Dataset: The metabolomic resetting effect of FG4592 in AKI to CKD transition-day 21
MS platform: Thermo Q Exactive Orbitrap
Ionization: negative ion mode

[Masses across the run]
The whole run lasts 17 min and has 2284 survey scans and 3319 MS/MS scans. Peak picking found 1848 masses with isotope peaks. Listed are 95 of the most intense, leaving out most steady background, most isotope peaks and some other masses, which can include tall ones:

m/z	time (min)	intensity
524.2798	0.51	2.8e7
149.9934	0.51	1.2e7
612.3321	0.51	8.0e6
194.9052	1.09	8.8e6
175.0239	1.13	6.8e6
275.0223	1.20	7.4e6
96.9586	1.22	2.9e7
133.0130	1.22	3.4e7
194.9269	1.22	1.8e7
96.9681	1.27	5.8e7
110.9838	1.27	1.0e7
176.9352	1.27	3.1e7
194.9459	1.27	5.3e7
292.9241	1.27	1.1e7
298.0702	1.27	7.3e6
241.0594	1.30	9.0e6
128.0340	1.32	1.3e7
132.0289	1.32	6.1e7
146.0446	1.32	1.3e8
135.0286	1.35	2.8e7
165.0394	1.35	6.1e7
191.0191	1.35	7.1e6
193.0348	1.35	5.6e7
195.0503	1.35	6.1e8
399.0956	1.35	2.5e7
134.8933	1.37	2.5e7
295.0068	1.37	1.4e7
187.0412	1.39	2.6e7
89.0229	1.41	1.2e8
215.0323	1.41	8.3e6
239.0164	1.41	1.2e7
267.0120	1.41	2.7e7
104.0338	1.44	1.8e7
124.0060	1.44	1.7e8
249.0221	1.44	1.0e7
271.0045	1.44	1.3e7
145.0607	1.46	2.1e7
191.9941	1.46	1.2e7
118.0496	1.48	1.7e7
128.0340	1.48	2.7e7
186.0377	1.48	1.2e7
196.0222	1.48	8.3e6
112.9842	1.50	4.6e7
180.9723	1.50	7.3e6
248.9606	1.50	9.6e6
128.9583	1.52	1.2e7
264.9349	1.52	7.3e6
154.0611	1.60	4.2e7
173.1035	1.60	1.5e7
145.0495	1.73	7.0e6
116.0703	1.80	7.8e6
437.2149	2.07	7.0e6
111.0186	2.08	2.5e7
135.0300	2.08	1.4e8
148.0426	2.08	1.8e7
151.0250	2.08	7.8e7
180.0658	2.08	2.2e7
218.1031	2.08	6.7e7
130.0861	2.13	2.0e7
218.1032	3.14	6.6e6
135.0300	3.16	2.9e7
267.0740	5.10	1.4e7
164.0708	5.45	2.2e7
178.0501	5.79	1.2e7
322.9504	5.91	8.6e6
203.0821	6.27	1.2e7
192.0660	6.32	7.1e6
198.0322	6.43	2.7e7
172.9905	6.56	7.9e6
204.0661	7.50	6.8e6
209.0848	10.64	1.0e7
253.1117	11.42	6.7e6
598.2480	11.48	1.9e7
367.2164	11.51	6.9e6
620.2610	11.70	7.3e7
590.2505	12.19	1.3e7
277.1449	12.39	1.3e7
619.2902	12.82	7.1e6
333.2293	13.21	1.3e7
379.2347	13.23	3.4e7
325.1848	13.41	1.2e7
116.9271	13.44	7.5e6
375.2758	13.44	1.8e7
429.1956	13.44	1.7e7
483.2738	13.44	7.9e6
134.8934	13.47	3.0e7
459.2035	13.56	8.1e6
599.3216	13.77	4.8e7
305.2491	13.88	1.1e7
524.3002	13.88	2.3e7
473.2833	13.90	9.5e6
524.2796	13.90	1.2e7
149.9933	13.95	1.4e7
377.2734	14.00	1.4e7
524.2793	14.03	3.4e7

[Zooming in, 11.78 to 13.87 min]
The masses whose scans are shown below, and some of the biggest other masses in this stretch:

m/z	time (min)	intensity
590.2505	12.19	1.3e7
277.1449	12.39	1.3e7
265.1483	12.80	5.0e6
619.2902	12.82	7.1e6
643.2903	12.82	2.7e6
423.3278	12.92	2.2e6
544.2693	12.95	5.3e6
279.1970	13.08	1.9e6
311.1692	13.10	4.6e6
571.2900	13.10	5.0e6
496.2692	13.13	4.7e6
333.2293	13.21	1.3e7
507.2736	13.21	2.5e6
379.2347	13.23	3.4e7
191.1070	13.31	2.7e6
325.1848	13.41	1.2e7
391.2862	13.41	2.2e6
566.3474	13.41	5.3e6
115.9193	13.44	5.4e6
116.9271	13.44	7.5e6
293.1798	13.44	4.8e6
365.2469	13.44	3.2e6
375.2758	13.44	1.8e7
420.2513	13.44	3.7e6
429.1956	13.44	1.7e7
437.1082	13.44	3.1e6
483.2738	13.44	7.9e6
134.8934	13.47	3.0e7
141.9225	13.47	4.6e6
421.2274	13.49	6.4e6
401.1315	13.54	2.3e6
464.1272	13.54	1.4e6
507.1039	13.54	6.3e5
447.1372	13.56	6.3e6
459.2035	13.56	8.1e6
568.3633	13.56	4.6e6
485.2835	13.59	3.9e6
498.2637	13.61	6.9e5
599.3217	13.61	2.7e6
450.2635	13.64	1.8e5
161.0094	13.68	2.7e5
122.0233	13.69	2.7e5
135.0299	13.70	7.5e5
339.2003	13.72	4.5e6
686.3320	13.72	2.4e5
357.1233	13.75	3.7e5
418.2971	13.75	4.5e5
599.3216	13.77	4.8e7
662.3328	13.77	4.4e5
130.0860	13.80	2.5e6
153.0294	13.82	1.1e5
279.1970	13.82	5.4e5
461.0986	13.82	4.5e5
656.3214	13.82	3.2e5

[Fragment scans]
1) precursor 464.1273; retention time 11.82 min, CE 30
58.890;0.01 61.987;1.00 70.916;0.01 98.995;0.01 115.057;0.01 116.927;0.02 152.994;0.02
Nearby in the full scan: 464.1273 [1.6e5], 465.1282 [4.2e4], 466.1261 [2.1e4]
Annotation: Candidate ion formulas, none certain: C24H22N3O5S- 0.14. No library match.

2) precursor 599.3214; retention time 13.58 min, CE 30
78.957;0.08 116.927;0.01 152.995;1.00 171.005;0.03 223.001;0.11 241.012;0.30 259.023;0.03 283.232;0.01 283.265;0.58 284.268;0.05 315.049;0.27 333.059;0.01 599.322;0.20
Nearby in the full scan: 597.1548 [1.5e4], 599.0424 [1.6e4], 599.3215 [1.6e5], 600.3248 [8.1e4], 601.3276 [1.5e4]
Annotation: Level 3: LPI 18:0 | C27H53O12P | [M-H]-. Branching and the place of the chain on the backbone are not determined.
Assigned peaks: 283.265 C18H35O2- | 152.995 C3H6O5P- | 78.957 O3P-

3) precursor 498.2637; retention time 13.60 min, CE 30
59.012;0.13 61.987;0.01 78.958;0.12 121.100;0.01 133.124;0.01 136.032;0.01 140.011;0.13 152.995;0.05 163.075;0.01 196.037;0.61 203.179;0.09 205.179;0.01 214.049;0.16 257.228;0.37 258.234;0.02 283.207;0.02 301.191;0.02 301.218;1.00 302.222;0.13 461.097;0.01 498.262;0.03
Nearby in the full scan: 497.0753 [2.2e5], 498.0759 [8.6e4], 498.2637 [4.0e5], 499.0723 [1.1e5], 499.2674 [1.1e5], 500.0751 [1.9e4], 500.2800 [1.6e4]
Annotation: lysophosphatidylethanolamine; LPE 20:5; C25H42NO7P; [M-H]-. Double-bond position and branching are not determined.
Assigned peaks: 498.262 C25H41NO7P- (precursor) | 301.218 C20H29O2- | 203.179 C15H23- | 152.995 C3H6O5P- | 140.011 C2H7NO4P- | 78.958 O3P- | 59.012 C2H3O2-

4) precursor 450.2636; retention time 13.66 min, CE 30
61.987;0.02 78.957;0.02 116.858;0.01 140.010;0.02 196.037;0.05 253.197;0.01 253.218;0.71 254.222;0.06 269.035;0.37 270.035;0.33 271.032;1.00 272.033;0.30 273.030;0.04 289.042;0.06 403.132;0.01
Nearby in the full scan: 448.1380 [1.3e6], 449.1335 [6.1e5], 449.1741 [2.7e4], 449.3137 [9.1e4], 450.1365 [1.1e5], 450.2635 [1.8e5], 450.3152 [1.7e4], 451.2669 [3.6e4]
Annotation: lysophosphatidylethanolamine; LPE 16:1; C21H42NO7P; [M-H]-. The chain is known only by its carbons and double bonds.
Assigned peaks: 253.218 C16H29O2-

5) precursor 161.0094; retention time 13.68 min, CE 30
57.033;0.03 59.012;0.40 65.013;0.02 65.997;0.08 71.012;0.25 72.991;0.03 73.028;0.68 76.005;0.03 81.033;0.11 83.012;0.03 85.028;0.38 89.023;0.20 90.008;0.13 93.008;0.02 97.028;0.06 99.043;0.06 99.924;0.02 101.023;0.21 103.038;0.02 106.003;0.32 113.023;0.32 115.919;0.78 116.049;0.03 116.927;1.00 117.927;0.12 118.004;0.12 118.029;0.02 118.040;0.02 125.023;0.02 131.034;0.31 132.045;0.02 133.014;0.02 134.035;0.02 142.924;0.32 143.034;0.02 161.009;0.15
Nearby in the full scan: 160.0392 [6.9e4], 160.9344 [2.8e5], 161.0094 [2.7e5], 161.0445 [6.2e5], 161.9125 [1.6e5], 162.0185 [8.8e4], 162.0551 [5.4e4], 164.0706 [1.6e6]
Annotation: Fragments with one fitting formula: 89.023 C3H5O3-, 73.028 C3H5O2-, 71.012 C3H3O2-, 59.012 C2H3O2-. Commonly read as 89.023 (lactate), though other structures fit. Formula: undetermined. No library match. The spectrum may be mixed.

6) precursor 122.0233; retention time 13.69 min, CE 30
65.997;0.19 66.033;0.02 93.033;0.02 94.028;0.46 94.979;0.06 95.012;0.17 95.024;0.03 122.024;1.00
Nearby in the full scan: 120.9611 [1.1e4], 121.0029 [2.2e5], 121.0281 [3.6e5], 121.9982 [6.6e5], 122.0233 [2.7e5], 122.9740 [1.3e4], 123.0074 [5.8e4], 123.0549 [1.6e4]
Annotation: Likely formula C6H5NO2 ([M-H]-, ion C6H4NO2-). The spectrum may be mixed.
Assigned peaks: 122.024 C6H4NO2- (precursor) | 95.012 C5H3O2- | 94.028 C5H4NO- | 65.997 C3NO-

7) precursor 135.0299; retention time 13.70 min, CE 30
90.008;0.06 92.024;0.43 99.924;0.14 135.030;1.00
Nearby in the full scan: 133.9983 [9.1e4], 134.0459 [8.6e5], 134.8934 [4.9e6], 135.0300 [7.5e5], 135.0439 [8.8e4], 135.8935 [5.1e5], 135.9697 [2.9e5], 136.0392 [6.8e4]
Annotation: Ion formula C5H3N4O-; adduct and structure open. This scan alone may not settle the call. The spectrum may be mixed.
Assigned peaks: 135.030 C5H3N4O- (precursor) | 92.024 C4H2N3- | 90.008 C4N3-

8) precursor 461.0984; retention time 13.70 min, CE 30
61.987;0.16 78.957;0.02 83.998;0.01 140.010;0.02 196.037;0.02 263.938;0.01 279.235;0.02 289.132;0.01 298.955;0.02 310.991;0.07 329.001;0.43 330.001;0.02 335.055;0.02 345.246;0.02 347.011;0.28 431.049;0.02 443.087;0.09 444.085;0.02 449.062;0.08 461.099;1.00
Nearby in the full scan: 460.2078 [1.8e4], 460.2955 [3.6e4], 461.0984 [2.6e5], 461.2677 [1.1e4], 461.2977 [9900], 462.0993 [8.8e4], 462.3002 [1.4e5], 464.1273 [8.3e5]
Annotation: Mass differences fit H2O to 443.087. Candidate ion formulas, none certain: C14H26N2O11PS- 0.23. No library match.

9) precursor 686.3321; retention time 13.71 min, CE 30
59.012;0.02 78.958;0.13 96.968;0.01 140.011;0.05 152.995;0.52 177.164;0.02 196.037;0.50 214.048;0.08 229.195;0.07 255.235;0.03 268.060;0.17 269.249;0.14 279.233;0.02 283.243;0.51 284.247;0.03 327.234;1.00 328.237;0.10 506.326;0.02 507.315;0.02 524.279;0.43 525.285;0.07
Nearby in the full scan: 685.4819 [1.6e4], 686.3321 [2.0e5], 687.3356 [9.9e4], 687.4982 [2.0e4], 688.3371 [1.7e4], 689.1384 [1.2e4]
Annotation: Ion formula probably C33H53NO12P-.
Possible structures for C33H54NO12P [M-H]- (probability): CCC=CCC=CCC=CCC=CCC=CCC=CCCC(=O)OCC(O)COP(=O)(O)OCCNCC1(O)OCC(O)C(O)C1O, p=0.32 | CCC=CCC=CCC=CCC=CCC=CCC=CCCC(=O)OC(CO)COP(=O)(O)OCCNCC1(O)OCC(O)C(O)C1O, p=0.27 | other, p=0.41
Assigned peaks: 327.234 C22H31O2- | 283.243 C21H31- | 269.249 C17H33O2- | 268.060 C15H10NO4- | 229.195 C17H25- | 152.995 C3H6O5P- | 78.958 O3P-

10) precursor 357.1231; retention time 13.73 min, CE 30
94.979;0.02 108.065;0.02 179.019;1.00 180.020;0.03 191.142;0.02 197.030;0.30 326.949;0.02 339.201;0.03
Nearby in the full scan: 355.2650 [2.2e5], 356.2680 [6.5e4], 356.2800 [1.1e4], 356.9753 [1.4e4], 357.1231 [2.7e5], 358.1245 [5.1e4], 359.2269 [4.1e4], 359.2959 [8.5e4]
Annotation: Candidate ion formulas, none certain: C15H22N2O6P- 0.11; C14H21N4O5S- 0.10. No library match.

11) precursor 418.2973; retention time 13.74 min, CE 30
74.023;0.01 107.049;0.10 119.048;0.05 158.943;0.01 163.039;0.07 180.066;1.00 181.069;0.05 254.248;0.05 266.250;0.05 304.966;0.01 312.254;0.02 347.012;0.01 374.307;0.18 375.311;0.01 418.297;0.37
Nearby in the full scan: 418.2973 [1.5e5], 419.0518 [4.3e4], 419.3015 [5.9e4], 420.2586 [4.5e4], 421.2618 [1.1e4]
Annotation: Likely Tyr-C16:0, CCCCCCCCCCCCCCCC(=O)NC(Cc1ccc(O)cc1)C(=O)O or a close isomer (C25H41NO4, [M-H]-). Class: Carboxylic acids and derivatives.
Assigned peaks: 374.307 C24H40NO2- | 254.248 C16H32NO- | 180.066 C9H10NO3- | 163.039 C9H7O3- | 119.048 C8H7O- | 107.049 C7H7O-

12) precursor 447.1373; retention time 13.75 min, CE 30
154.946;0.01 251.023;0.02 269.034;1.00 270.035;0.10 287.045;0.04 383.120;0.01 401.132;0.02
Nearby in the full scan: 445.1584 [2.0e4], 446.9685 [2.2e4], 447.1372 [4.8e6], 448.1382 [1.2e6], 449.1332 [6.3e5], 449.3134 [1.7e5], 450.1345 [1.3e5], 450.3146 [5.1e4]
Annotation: Candidate ion formulas, none certain: C16H23N4O11- 0.38; C25H23N2O4S- 0.17. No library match.

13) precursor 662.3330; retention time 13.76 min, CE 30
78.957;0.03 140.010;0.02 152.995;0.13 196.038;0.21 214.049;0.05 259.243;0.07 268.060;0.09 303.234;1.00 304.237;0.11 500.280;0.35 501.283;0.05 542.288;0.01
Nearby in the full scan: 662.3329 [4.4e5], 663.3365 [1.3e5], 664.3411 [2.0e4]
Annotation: Likely formula C31H54NO12P ([M-H]-, ion C31H53NO12P-).
Possible structures for C31H54NO12P [M-H]- (probability): CCCCCC=CCC=CCC=CCC=CCCCC(=O)OCC(O)COP(=O)(O)OCCNCC1(O)OCC(O)C(O)C1O (in silico), p=0.07 | CCCCCC=CCC=CCC=CCC=CCCCC(=O)OC(CO)COP(=O)(O)OCCNCC1(O)OCC(O)C(O)C1O (in silico), p=0.06 | other, p=0.87
Assigned peaks: 500.280 C25H42NO9- | 259.243 C19H31- | 152.995 C3H6O5P-

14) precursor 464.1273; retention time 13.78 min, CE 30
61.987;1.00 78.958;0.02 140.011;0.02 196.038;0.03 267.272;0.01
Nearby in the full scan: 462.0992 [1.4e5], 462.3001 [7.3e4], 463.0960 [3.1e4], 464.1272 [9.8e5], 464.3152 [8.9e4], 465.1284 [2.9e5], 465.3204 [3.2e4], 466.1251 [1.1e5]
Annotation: Candidate ion formulas, none certain: C18H27NO11P- 0.12. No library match.

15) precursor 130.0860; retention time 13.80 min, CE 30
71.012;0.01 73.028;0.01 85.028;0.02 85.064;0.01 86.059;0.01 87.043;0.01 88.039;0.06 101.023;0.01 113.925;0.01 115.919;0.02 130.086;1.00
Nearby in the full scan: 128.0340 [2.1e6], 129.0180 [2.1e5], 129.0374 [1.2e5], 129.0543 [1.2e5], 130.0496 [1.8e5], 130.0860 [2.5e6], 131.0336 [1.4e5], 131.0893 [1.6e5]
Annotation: Likely formula C6H13NO2 ([M-H]-, ion C6H12NO2-).
Assigned peaks: 130.086 C6H12NO2- (precursor) | 88.039 C3H6NO2- | 87.043 C4H7O2- | 86.059 C4H8NO- | 85.064 C5H9O- | 85.028 C4H5O2- | 73.028 C3H5O2- | 71.012 C3H3O2-

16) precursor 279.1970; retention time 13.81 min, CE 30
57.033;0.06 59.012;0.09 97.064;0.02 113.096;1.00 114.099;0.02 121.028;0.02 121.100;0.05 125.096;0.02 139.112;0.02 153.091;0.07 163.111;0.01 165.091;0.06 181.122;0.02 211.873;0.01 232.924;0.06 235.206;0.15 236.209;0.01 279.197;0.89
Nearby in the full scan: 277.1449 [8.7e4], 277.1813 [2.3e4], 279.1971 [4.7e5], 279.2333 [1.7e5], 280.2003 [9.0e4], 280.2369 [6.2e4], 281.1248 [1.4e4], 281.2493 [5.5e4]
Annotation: A weak lead: FA 17:3;O, C17H28O3, [M-H]-.
Assigned peaks: 235.206 C16H27O- | 165.091 C10H13O2- | 153.091 C9H13O2- | 121.100 C9H13- | 113.096 C7H13O- | 59.012 C2H3O2- | 57.033 C3H5O-

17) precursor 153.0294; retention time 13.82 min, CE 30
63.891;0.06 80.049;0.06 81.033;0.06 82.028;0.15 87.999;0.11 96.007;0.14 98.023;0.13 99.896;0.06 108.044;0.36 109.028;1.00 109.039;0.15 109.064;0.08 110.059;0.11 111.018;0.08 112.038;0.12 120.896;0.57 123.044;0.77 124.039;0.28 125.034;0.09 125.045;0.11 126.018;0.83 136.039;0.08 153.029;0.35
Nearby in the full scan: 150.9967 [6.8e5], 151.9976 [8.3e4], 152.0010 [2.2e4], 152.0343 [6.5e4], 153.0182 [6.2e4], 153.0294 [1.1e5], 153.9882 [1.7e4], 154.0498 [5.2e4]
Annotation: Ion formula probably C6H5N2O3-. Another ion of the same compound would help confirm this.

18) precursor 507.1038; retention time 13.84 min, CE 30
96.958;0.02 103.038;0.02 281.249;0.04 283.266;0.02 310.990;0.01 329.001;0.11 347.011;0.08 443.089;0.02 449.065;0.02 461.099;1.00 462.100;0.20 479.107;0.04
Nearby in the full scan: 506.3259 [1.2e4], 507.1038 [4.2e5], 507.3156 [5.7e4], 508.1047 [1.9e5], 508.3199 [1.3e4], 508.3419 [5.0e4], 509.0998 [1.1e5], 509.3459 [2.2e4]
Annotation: Mass differences fit CH2O2 to 461.099. Candidate ion formulas, none certain: C24H24ClO10- 0.31; C22H23N2O10S- 0.11. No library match.

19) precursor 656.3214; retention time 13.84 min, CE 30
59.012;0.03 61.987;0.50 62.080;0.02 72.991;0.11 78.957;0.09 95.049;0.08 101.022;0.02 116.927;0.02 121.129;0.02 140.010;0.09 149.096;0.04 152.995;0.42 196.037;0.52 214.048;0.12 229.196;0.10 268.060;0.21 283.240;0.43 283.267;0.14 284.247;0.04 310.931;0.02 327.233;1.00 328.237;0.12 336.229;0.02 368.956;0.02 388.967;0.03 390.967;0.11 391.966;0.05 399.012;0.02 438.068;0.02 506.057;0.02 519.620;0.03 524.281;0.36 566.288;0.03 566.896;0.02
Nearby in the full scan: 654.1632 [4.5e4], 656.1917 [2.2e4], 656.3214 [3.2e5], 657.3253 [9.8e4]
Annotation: Mass differences fit C5H8O4 to 524.281. Fragments with one fitting formula: 72.991 C2HO3-. Formula: undetermined. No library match.

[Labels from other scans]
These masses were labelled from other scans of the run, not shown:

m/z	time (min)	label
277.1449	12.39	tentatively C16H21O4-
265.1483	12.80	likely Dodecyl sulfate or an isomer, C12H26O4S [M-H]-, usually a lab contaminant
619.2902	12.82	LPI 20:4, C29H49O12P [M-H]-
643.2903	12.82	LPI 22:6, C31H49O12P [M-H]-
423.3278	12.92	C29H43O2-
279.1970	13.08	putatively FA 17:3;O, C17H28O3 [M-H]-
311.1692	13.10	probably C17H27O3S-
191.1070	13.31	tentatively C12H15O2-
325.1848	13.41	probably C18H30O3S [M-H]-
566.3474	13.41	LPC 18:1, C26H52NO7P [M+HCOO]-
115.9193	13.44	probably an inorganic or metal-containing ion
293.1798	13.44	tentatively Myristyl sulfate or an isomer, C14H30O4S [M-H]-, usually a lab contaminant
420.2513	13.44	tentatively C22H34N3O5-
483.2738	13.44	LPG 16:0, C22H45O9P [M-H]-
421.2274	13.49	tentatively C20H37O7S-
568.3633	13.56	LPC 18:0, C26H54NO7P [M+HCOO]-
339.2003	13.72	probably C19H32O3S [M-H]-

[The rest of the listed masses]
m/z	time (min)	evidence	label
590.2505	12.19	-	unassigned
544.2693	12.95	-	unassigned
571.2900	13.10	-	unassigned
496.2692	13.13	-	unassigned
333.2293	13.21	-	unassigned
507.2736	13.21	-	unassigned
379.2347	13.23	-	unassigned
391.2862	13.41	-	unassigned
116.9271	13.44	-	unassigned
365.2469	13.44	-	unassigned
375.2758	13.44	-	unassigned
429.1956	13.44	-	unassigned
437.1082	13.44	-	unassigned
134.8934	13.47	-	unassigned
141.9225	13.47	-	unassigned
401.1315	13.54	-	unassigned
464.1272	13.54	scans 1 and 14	unassigned
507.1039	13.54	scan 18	unassigned
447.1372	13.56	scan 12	unassigned
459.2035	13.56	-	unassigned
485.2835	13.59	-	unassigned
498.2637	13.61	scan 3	LPE 20:5, C25H42NO7P [M-H]-
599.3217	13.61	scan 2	LPI 18:0, C27H53O12P [M-H]-
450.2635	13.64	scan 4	LPE 16:1, C21H42NO7P [M-H]-
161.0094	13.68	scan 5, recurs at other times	unassigned (perhaps background, or a peak's tail)
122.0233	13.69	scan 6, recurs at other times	probably C6H5NO2 [M-H]- (the spectrum may be mixed) (perhaps background, or a peak's tail)
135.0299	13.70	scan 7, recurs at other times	probably C5H3N4O- (the spectrum may be mixed) (perhaps background, or a peak's tail)
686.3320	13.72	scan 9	tentatively C33H53NO12P-
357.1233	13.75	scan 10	unassigned
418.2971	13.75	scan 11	likely Tyr-C16:0 or an isomer, C25H41NO4 [M-H]-
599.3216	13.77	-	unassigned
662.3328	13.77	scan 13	probably C31H54NO12P [M-H]-
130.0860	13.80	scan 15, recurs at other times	probably C6H13NO2 [M-H]- (perhaps background, or a peak's tail)
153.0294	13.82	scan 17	tentatively C6H5N2O3-
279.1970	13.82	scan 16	tentatively FA 17:3;O, C17H28O3 [M-H]-
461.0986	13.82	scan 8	unassigned
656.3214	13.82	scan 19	unassigned